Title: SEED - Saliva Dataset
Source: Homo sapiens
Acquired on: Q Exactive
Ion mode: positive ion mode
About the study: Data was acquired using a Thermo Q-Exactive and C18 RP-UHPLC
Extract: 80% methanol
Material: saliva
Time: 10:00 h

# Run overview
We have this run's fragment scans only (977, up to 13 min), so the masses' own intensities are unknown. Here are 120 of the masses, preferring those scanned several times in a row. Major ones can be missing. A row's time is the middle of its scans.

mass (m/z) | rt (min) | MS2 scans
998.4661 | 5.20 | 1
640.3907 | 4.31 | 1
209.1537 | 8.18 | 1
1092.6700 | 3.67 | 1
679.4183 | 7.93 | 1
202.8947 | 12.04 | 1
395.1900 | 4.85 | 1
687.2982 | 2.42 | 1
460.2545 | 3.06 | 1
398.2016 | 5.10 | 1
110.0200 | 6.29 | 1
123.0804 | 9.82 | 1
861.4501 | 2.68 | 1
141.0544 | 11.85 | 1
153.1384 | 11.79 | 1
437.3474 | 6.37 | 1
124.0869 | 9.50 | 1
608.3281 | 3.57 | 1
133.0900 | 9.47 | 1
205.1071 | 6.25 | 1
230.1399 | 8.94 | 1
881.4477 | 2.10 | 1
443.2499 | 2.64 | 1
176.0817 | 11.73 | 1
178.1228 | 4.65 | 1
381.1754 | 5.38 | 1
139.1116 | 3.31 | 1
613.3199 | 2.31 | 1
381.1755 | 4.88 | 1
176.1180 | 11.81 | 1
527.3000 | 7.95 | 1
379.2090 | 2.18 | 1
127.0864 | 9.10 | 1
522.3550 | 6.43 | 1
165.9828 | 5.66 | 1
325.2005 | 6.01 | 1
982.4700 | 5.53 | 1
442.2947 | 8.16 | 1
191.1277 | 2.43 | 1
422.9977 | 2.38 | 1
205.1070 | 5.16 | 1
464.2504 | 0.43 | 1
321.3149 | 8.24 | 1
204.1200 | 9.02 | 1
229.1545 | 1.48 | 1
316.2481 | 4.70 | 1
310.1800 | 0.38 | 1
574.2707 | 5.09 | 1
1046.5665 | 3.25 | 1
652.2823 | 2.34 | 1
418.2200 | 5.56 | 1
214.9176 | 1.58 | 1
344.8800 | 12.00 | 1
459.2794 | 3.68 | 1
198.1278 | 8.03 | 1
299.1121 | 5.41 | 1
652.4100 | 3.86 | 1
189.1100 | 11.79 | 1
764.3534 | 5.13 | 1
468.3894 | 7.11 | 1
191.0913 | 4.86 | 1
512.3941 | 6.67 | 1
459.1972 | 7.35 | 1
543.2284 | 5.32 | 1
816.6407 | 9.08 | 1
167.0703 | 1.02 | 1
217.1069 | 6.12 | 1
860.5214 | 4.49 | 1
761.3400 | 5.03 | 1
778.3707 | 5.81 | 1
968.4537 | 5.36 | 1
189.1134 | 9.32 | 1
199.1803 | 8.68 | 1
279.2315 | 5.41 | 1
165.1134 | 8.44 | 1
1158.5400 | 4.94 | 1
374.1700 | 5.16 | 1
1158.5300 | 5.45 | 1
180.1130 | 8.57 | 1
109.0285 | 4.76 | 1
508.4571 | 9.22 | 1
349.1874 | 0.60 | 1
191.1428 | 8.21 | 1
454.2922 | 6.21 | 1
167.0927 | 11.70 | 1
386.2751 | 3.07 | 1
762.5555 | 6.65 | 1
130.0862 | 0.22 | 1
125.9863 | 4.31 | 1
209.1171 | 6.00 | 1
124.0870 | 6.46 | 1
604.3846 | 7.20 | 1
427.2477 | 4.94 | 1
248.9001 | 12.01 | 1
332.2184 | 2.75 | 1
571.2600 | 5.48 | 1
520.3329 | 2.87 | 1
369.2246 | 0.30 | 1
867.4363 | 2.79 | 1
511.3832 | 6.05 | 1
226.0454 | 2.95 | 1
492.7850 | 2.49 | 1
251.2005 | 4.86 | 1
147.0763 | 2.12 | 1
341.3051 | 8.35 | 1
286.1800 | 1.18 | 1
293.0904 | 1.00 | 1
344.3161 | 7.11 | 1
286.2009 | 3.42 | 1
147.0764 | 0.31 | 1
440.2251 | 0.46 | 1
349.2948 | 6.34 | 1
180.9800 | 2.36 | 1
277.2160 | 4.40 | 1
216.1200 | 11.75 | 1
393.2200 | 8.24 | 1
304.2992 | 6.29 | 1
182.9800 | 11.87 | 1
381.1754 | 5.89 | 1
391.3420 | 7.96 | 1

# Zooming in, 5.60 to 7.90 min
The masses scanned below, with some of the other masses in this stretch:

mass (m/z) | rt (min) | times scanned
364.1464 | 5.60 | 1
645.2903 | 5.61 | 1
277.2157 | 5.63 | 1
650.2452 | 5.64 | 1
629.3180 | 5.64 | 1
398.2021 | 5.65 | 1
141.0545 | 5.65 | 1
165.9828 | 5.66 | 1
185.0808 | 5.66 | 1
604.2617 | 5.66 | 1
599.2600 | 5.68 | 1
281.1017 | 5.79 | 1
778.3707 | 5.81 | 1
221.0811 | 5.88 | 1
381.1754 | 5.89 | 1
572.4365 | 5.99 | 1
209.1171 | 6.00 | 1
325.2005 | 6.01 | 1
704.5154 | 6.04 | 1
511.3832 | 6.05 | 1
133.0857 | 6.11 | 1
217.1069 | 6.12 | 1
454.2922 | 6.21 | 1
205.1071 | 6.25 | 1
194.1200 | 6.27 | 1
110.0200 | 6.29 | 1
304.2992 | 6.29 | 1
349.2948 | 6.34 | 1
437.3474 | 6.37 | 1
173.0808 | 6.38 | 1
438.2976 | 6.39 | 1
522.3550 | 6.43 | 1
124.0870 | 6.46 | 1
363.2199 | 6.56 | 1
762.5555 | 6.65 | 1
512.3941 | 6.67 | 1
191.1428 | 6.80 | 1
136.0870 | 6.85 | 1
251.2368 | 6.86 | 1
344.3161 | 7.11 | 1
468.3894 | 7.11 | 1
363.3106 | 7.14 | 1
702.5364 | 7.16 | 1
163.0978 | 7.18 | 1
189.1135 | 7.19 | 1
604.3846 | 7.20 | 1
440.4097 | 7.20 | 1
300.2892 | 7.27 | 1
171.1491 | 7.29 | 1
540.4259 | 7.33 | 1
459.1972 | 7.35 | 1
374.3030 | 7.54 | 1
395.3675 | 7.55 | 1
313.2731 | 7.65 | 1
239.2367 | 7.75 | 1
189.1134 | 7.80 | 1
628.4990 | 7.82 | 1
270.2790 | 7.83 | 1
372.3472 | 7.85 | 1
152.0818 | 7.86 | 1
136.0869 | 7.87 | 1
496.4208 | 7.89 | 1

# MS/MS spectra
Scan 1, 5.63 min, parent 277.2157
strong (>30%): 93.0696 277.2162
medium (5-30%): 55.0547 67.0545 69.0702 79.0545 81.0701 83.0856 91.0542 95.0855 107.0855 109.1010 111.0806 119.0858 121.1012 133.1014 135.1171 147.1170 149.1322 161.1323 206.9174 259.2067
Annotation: Composition C18H29O2+; not identified further. (p = 1.00).
Peak formulas, by exact mass: 55.0547 C4H7+; 67.0545 C5H7+; 69.0702 C5H9+; 79.0545 C6H7+ (loss of C12H22O2); 81.0701 C6H9+ (loss of C12H20O2); 83.0856 C6H11+ (loss of C12H18O2); 91.0542 C7H7+ (loss of C11H22O2); 93.0696 C7H9+ (loss of C11H20O2); 95.0855 C7H11+ (loss of C11H18O2); 107.0855 C8H11+ (loss of C10H18O2); 109.1010 C8H13+ (loss of C10H16O2); 111.0806 C7H11O+ (loss of C11H18O); 119.0858 C9H11+ (loss of C9H18O2); 121.1012 C9H13+ (loss of C9H16O2); 133.1014 C10H13+ (loss of C8H16O2); 135.1171 C10H15+ (loss of C8H14O2); 147.1170 C11H15+ (loss of C7H14O2); 149.1322 C11H17+ (loss of C7H12O2); 161.1323 C12H17+ (loss of C6H12O2); 259.2067 C18H27O+ (loss of H2O); 277.2162 C18H29O2+ precursor

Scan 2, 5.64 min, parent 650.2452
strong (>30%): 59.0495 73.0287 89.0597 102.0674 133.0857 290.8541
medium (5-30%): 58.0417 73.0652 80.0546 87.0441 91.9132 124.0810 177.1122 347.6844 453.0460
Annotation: Small ions: 89.0597 C4H9O2+, 87.0441 C4H7O2+, 73.0652 C4H9O+, 73.0287 C3H5O2+, 59.0495 C3H7O+. Commonly read as 89.0597 (polyethylene glycol unit), though other structures fit. Tentative formulas, best first: C31H40NO14+, score 0.31. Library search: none.

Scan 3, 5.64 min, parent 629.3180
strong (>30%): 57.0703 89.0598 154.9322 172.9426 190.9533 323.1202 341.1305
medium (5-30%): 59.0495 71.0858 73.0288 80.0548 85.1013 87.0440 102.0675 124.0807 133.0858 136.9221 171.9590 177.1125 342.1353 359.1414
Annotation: Small ions: 133.0858 C6H13O3+, 89.0598 C4H9O2+, 87.0440 C4H7O2+, 85.1013 C6H13+, 73.0288 C3H5O2+, 71.0858 C5H11+, 59.0495 C3H7O+, 57.0703 C4H9+. Commonly read as 133.0858 (polyethylene glycol unit), 89.0598 (polyethylene glycol unit), though other structures fit. Formula: undetermined. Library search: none.

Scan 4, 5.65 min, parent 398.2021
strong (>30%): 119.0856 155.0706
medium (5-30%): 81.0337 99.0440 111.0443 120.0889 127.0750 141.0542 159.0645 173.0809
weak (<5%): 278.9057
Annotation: Ion formula probably C16H32NO10+. Another ion of the same compound would help confirm this. (p = 0.86).
Peak formulas, by exact mass: 81.0337 C5H5O+; 99.0440 C5H7O2+; 111.0443 C6H7O2+; 119.0856 C9H11+; 127.0750 C7H11O2+; 141.0542 C7H9O3+; 155.0706 C8H11O3+; 159.0645 C7H11O4+; 173.0809 C8H13O4+

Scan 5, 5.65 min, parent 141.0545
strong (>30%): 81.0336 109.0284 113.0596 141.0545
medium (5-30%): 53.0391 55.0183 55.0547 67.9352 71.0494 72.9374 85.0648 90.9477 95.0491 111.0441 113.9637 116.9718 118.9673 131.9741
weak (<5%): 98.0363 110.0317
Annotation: Composition C7H9O3+; not identified further. (p = 1.00).
Peak formulas, by exact mass: 53.0391 C4H5+ (loss of C3H4O3); 55.0183 C3H3O+ (loss of C4H6O2); 55.0547 C4H7+ (loss of C3H2O3); 71.0494 C4H7O+ (loss of C3H2O2); 81.0336 C5H5O+ (loss of C2H4O2); 85.0648 C5H9O+ (loss of C2O2); 95.0491 C6H7O+ (loss of CH2O2); 109.0284 C6H5O2+ (loss of CH4O); 111.0441 C6H7O2+ (loss of CH2O); 113.0596 C6H9O2+ (loss of CO); 141.0545 C7H9O3+ precursor

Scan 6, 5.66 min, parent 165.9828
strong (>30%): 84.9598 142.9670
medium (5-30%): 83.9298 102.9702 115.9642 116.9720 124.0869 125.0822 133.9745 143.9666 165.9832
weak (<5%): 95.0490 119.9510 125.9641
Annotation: Likely inorganic or metal-containing ion. (p = 0.80)

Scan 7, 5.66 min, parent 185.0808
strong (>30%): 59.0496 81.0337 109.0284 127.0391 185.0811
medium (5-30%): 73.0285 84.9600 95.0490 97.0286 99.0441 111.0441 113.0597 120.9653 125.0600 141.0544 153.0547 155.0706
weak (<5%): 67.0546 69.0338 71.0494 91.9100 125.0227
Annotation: Composition C9H13O4+; not identified further. (p = 0.99).
Peak formulas, by exact mass: 59.0496 C3H7O+ (loss of C6H6O3); 67.0546 C5H7+ (loss of C4H6O4); 69.0338 C4H5O+ (loss of C5H8O3); 71.0494 C4H7O+ (loss of C5H6O3); 73.0285 C3H5O2+ (loss of C6H8O2); 81.0337 C5H5O+ (loss of C4H8O3); 95.0490 C6H7O+ (loss of C3H6O3); 97.0286 C5H5O2+ (loss of C4H8O2); 99.0441 C5H7O2+ (loss of C4H6O2); 109.0284 C6H5O2+ (loss of C3H8O2); 111.0441 C6H7O2+ (loss of C3H6O2); 113.0597 C6H9O2+ (loss of C3H4O2); 125.0227 C6H5O3+ (loss of C3H8O); 125.0600 C7H9O2+ (loss of C2H4O2); 127.0391 C6H7O3+ (loss of C3H6O); 141.0544 C7H9O3+ (loss of C2H4O); 153.0547 C8H9O3+ (loss of CH4O); 155.0706 C8H11O3+ (loss of CH2O); 185.0811 C9H13O4+ precursor

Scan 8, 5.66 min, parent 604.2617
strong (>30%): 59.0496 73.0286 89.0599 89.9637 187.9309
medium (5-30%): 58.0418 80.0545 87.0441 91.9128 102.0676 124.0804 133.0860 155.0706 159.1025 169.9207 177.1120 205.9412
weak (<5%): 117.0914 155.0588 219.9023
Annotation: Small ions: 155.0706 C8H11O3+, 133.0860 C6H13O3+, 89.0599 C4H9O2+, 87.0441 C4H7O2+, 73.0286 C3H5O2+, 59.0496 C3H7O+. Commonly read as 133.0860 (polyethylene glycol unit), 89.0599 (polyethylene glycol unit), though other structures fit. Formula: undetermined. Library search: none.

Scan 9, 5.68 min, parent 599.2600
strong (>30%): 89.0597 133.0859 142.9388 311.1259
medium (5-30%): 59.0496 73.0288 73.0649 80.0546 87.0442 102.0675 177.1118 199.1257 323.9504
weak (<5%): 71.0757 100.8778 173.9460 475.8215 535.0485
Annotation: Small ions: 133.0859 C6H13O3+, 89.0597 C4H9O2+, 87.0442 C4H7O2+, 73.0649 C4H9O+, 73.0288 C3H5O2+, 59.0496 C3H7O+. Commonly read as 133.0859 (polyethylene glycol unit), 89.0597 (polyethylene glycol unit), though other structures fit. Formula: undetermined. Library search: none.

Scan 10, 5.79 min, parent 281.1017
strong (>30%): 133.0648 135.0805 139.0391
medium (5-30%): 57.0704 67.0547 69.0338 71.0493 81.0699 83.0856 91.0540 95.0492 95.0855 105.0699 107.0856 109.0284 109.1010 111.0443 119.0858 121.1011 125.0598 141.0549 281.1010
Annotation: Ion formula probably C14H17O6+. Another ion of the same compound would help confirm this. (p = 0.70).
Peak formulas, by exact mass: 57.0704 C4H9+; 67.0547 C5H7+; 69.0338 C4H5O+; 71.0493 C4H7O+; 81.0699 C6H9+; 83.0856 C6H11+ (loss of C8H6O6); 91.0540 C7H7+ (loss of C7H10O6); 95.0492 C6H7O+ (loss of C8H10O5); 95.0855 C7H11+ (loss of C7H6O6); 105.0699 C8H9+ (loss of C6H8O6); 107.0856 C8H11+ (loss of C6H6O6); 109.0284 C6H5O2+ (loss of C8H12O4); 109.1010 C8H13+ (loss of C6H4O6); 111.0443 C6H7O2+ (loss of C8H10O4); 119.0858 C9H11+ (loss of C5H6O6); 121.1011 C9H13+ (loss of C5H4O6); 125.0598 C7H9O2+ (loss of C7H8O4); 133.0648 C9H9O+ (loss of C5H8O5); 135.0805 C9H11O+ (loss of C5H6O5); 139.0391 C7H7O3+ (loss of C7H10O3); 141.0549 C7H9O3+ (loss of C7H8O3); 281.1010 C14H17O6+ precursor

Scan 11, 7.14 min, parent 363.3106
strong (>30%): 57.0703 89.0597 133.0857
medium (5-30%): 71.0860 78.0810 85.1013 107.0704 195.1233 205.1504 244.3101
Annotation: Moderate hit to 3,6,9,12-Tetraoxatetracosan-1-ol, C(CCC)CCCCCCCCOCCOCCOCCOCCO; C20H42O5 as [M+H]+. The formula is firmer than the structure. Chain, branch and double-bond positions are not determined.
Peak formulas, by exact mass: 57.0703 C4H9+; 71.0860 C5H11+; 85.1013 C6H13+; 107.0704 C4H11O3+; 195.1233 C8H19O5+ (loss of C12H24)

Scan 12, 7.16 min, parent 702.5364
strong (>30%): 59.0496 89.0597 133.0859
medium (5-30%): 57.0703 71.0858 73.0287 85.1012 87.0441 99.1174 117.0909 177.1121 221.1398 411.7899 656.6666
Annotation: Likely formula C35H72O12 ([M+NH4]+, ion C35H76NO12+). (p = 0.92).
Peak formulas, by exact mass: 57.0703 C4H9+; 59.0496 C3H7O+; 71.0858 C5H11+; 73.0287 C3H5O2+; 85.1012 C6H13+; 87.0441 C4H7O2+; 89.0597 C4H9O2+; 99.1174 C7H15+; 117.0909 C6H13O2+; 133.0859 C6H13O3+; 177.1121 C8H17O4+

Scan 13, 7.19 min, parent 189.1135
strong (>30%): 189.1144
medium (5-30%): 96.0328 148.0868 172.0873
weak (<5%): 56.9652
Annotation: Composition C10H13N4+; not identified further. (p = 0.98).
Peak formulas, by exact mass: 148.0868 C8H10N3+ (loss of C2H3N); 172.0873 C10H10N3+ (loss of NH3); 189.1144 C10H13N4+ precursor

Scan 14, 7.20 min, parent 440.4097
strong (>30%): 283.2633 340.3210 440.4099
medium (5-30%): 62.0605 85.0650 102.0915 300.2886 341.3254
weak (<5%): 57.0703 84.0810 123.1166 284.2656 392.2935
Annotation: Likely formula C27H53NO3 ([M+H]+, ion C27H54NO3+). (p = 0.97).
Peak formulas, by exact mass: 57.0703 C4H9+; 62.0605 C2H8NO+; 84.0810 C5H10N+; 85.0650 C5H9O+; 102.0915 C5H12NO+; 123.1166 C9H15+; 283.2633 C18H35O2+ (loss of C9H19NO); 300.2886 C18H38NO2+ (loss of C9H16O); 340.3210 C21H42NO2+ (loss of C6H12O); 440.4099 C27H54NO3+ precursor
Structure candidates for C27H53NO3 [M+H]+, most likely first: CCCCCCCCCCCCCCCC(=O)OCCN1C(C)(C)CC(O)CC1(C)C (in silico) (20%); something else (80%)

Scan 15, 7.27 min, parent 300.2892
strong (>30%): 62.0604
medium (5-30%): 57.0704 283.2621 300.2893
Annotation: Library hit: Palmitoylethanolamide; C18H37NO2; [M+H]+; CCCCCCCCCCCCCCCC(=O)NCCO. Chain isomers are possible.
Peak formulas, by exact mass: 57.0704 C4H9+; 62.0604 C2H8NO+; 283.2621 C18H35O2+ (loss of NH3); 300.2893 C18H38NO2+ precursor

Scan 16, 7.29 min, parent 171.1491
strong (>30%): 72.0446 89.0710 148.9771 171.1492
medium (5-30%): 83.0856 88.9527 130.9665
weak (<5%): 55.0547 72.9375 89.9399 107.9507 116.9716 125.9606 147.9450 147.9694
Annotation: Composition C9H19N2O+; not identified further. (p = 0.96).
Peak formulas, by exact mass: 55.0547 C4H7+ (loss of C5H12N2O); 72.0446 C3H6NO+ (loss of C6H13N); 83.0856 C6H11+ (loss of C3H8N2O); 89.0710 C3H9N2O+ (loss of C6H10); 171.1492 C9H19N2O+ precursor
Structure candidates for C9H18N2O [M+H]+, most likely first: 3-Cyclohexyl-1,1-dimethylurea, CN(C)C(=O)NC1CCCCC1 (38%); something else (62%)

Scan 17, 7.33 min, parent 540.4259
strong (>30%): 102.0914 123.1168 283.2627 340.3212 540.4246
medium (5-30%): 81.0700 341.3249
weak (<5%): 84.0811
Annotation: Composition C31H58NO6+; not identified further. (p = 0.99).
Peak formulas, by exact mass: 81.0700 C6H9+; 84.0811 C5H10N+; 102.0914 C5H12NO+; 123.1168 C9H15+; 283.2627 C18H35O2+; 340.3212 C21H42NO2+; 540.4246 C31H58NO6+ precursor

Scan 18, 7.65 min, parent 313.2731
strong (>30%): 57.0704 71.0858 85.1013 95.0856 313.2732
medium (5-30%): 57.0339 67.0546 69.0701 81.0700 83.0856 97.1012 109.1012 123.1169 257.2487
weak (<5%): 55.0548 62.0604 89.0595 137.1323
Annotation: Composition C19H37O3+; not identified further. (p = 1.00). Likely class: Glycerolipids.
Peak formulas, by exact mass: 55.0548 C4H7+; 57.0339 C3H5O+; 57.0704 C4H9+; 67.0546 C5H7+; 69.0701 C5H9+; 71.0858 C5H11+; 81.0700 C6H9+; 83.0856 C6H11+; 85.1013 C6H13+; 95.0856 C7H11+; 97.1012 C7H13+; 109.1012 C8H13+; 123.1169 C9H15+ (loss of C10H22O3); 137.1323 C10H17+ (loss of C9H20O3); 257.2487 C16H33O2+ (loss of C3H4O); 313.2732 C19H37O3+ precursor

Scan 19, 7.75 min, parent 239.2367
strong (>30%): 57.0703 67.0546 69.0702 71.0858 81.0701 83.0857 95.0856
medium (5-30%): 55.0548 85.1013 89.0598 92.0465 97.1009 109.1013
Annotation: Composition C16H31O+; not identified further. (p = 1.00).
Peak formulas, by exact mass: 55.0548 C4H7+ (loss of C12H24O); 57.0703 C4H9+ (loss of C12H22O); 67.0546 C5H7+ (loss of C11H24O); 69.0702 C5H9+ (loss of C11H22O); 71.0858 C5H11+ (loss of C11H20O); 81.0701 C6H9+ (loss of C10H22O); 83.0857 C6H11+ (loss of C10H20O); 85.1013 C6H13+ (loss of C10H18O); 95.0856 C7H11+ (loss of C9H20O); 97.1009 C7H13+ (loss of C9H18O); 109.1013 C8H13+ (loss of C8H18O)

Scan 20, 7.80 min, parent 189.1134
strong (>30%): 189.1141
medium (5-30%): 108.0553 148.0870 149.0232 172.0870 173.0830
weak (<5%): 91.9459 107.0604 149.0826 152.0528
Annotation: Composition C10H13N4+; not identified further. (p = 0.99).
Peak formulas, by exact mass: 107.0604 C6H7N2+ (loss of C4H6N2); 108.0553 C5H6N3+ (loss of C5H7N); 148.0870 C8H10N3+ (loss of C2H3N); 149.0826 C7H9N4+ (loss of C3H4); 172.0870 C10H10N3+ (loss of NH3); 173.0830 C9H9N4+ (loss of CH4); 189.1141 C10H13N4+ precursor

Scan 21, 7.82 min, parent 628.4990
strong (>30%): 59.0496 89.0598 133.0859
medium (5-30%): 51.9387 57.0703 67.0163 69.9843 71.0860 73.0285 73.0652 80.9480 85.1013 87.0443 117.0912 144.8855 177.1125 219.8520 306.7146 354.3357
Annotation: [M+NH4]+ of C32H66O10; a weak lead is CCCCCCCCCCCCCCOCCOCCOCCOCCOCCOCCOCCOCCOCCO or something close to it. (p = 0.51).
Peak formulas, by exact mass: 57.0703 C4H9+; 59.0496 C3H7O+; 71.0860 C5H11+; 73.0285 C3H5O2+; 73.0652 C4H9O+; 85.1013 C6H13+; 87.0443 C4H7O2+; 89.0598 C4H9O2+; 117.0912 C6H13O2+; 133.0859 C6H13O3+; 177.1125 C8H17O4+
Structure candidates for C32H66O10 [M+NH4]+, most likely first: CCCCCCCCCCCCCCOCCOCCOCCOCCOCCOCCOCCOCCOCCO (35%); CCCCCCCCOCCOCCOCCOCCOCCOCCOCCOCCOCCOCCCCCC (4%); CCCCCCCOCCOCCOCCOCCOCCOCCOCCOCCOCCOCCCCCCC (4%); something else (57%)

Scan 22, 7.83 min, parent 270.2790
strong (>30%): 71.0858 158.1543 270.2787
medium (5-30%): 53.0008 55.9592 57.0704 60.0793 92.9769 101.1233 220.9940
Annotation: Likely formula C17H35NO ([M+H]+, ion C17H36NO+). (p = 0.94).
Peak formulas, by exact mass: 57.0704 C4H9+; 71.0858 C5H11+ (loss of C12H25NO); 158.1543 C9H20NO+ (loss of C8H16); 270.2787 C17H36NO+ precursor
Structure candidates for C17H35NO [M+H]+, most likely first: N,N-bis(2-ethylhexyl)formamide, CCCCC(CC)CN(C=O)CC(CC)CCCC (28%); N,N-dioctylformamide, CCCCCCCCN(C=O)CCCCCCCC (6%); N-octylnonanamide, CCCCCCCCNC(=O)CCCCCCCC (4%); something else (62%)

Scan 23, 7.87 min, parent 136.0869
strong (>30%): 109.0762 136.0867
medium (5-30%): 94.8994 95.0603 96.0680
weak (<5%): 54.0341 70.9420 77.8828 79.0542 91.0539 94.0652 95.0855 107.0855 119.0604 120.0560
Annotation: Composition C7H10N3+; not identified further. (p = 1.00).
Peak formulas, by exact mass: 54.0341 C3H4N+ (loss of C4H6N2); 79.0542 C6H7+ (loss of CH3N3); 94.0652 C6H8N+ (loss of CH2N2); 95.0603 C5H7N2+ (loss of C2H3N); 109.0762 C6H9N2+ (loss of HCN); 119.0604 C7H7N2+ (loss of NH3); 120.0560 C6H6N3+ (loss of CH4); 136.0867 C7H10N3+ precursor

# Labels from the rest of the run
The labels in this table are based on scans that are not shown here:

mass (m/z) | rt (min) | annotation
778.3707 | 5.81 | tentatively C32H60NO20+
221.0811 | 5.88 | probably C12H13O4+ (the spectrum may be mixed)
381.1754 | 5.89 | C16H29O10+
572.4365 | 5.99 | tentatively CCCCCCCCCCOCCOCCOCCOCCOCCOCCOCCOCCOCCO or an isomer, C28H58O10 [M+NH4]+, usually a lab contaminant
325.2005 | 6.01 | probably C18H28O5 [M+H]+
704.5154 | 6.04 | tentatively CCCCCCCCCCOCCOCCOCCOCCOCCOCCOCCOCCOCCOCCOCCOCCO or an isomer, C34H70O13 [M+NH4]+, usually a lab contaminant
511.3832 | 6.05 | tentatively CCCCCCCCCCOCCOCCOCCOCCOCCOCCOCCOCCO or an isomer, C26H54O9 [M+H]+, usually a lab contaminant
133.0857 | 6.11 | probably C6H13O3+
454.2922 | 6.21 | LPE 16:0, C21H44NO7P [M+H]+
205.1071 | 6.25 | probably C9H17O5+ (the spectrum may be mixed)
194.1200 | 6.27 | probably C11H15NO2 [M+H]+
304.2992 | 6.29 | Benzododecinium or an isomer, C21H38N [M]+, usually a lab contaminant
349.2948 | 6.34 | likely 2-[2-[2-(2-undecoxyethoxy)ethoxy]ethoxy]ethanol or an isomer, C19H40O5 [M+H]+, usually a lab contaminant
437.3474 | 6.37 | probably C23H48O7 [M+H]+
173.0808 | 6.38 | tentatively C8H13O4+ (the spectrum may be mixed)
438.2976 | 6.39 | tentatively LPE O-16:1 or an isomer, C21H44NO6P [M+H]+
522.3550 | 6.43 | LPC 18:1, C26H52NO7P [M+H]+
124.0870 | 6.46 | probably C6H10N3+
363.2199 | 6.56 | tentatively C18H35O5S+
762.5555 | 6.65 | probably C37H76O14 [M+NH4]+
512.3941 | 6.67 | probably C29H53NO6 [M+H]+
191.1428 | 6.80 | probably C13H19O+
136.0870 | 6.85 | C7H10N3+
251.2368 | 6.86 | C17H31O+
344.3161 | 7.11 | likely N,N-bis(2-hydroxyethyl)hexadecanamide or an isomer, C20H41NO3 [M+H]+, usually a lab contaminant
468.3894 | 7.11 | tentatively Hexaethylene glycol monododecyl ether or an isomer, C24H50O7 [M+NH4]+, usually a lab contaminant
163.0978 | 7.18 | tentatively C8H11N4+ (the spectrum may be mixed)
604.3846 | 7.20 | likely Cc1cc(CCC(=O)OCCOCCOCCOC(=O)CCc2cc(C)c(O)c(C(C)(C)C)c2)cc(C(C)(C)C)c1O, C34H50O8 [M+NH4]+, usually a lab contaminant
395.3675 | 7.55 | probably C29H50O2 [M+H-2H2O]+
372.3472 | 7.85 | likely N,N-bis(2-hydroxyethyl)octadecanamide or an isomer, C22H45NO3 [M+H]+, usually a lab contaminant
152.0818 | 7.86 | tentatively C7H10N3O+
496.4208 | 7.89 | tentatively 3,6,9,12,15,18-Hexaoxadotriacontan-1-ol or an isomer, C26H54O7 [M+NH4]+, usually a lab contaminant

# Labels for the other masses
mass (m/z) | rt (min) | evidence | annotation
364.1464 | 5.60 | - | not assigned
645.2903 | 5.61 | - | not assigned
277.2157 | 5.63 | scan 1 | C18H29O2+
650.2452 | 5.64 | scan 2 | not assigned
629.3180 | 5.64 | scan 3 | not assigned
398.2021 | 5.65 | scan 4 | tentatively C16H32NO10+
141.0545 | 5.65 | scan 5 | C7H9O3+
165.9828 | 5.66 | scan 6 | probably an inorganic or metal-containing ion
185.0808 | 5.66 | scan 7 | C9H13O4+
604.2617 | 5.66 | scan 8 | not assigned
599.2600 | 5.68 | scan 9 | not assigned
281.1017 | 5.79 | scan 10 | tentatively C14H17O6+
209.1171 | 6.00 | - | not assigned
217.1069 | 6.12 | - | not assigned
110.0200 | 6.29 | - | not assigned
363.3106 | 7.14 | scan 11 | tentatively 3,6,9,12-Tetraoxatetracosan-1-ol or an isomer, C20H42O5 [M+H]+, usually a lab contaminant
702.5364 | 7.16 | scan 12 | probably C35H72O12 [M+NH4]+
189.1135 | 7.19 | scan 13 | C10H13N4+
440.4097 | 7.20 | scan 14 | probably C27H53NO3 [M+H]+
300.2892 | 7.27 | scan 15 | putatively Palmitoylethanolamide or an isomer, C18H37NO2 [M+H]+
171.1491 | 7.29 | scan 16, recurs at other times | C9H19N2O+ (perhaps background, or a peak's tail)
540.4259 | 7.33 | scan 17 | C31H58NO6+
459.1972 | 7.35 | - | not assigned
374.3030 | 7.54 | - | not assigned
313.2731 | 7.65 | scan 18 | C19H37O3+
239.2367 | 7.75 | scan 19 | C16H31O+
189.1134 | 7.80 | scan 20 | C10H13N4+
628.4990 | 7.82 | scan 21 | tentatively CCCCCCCCCCCCCCOCCOCCOCCOCCOCCOCCOCCOCCOCCO or an isomer, C32H66O10 [M+NH4]+, usually a lab contaminant
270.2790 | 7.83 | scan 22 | probably C17H35NO [M+H]+
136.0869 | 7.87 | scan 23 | C7H10N3+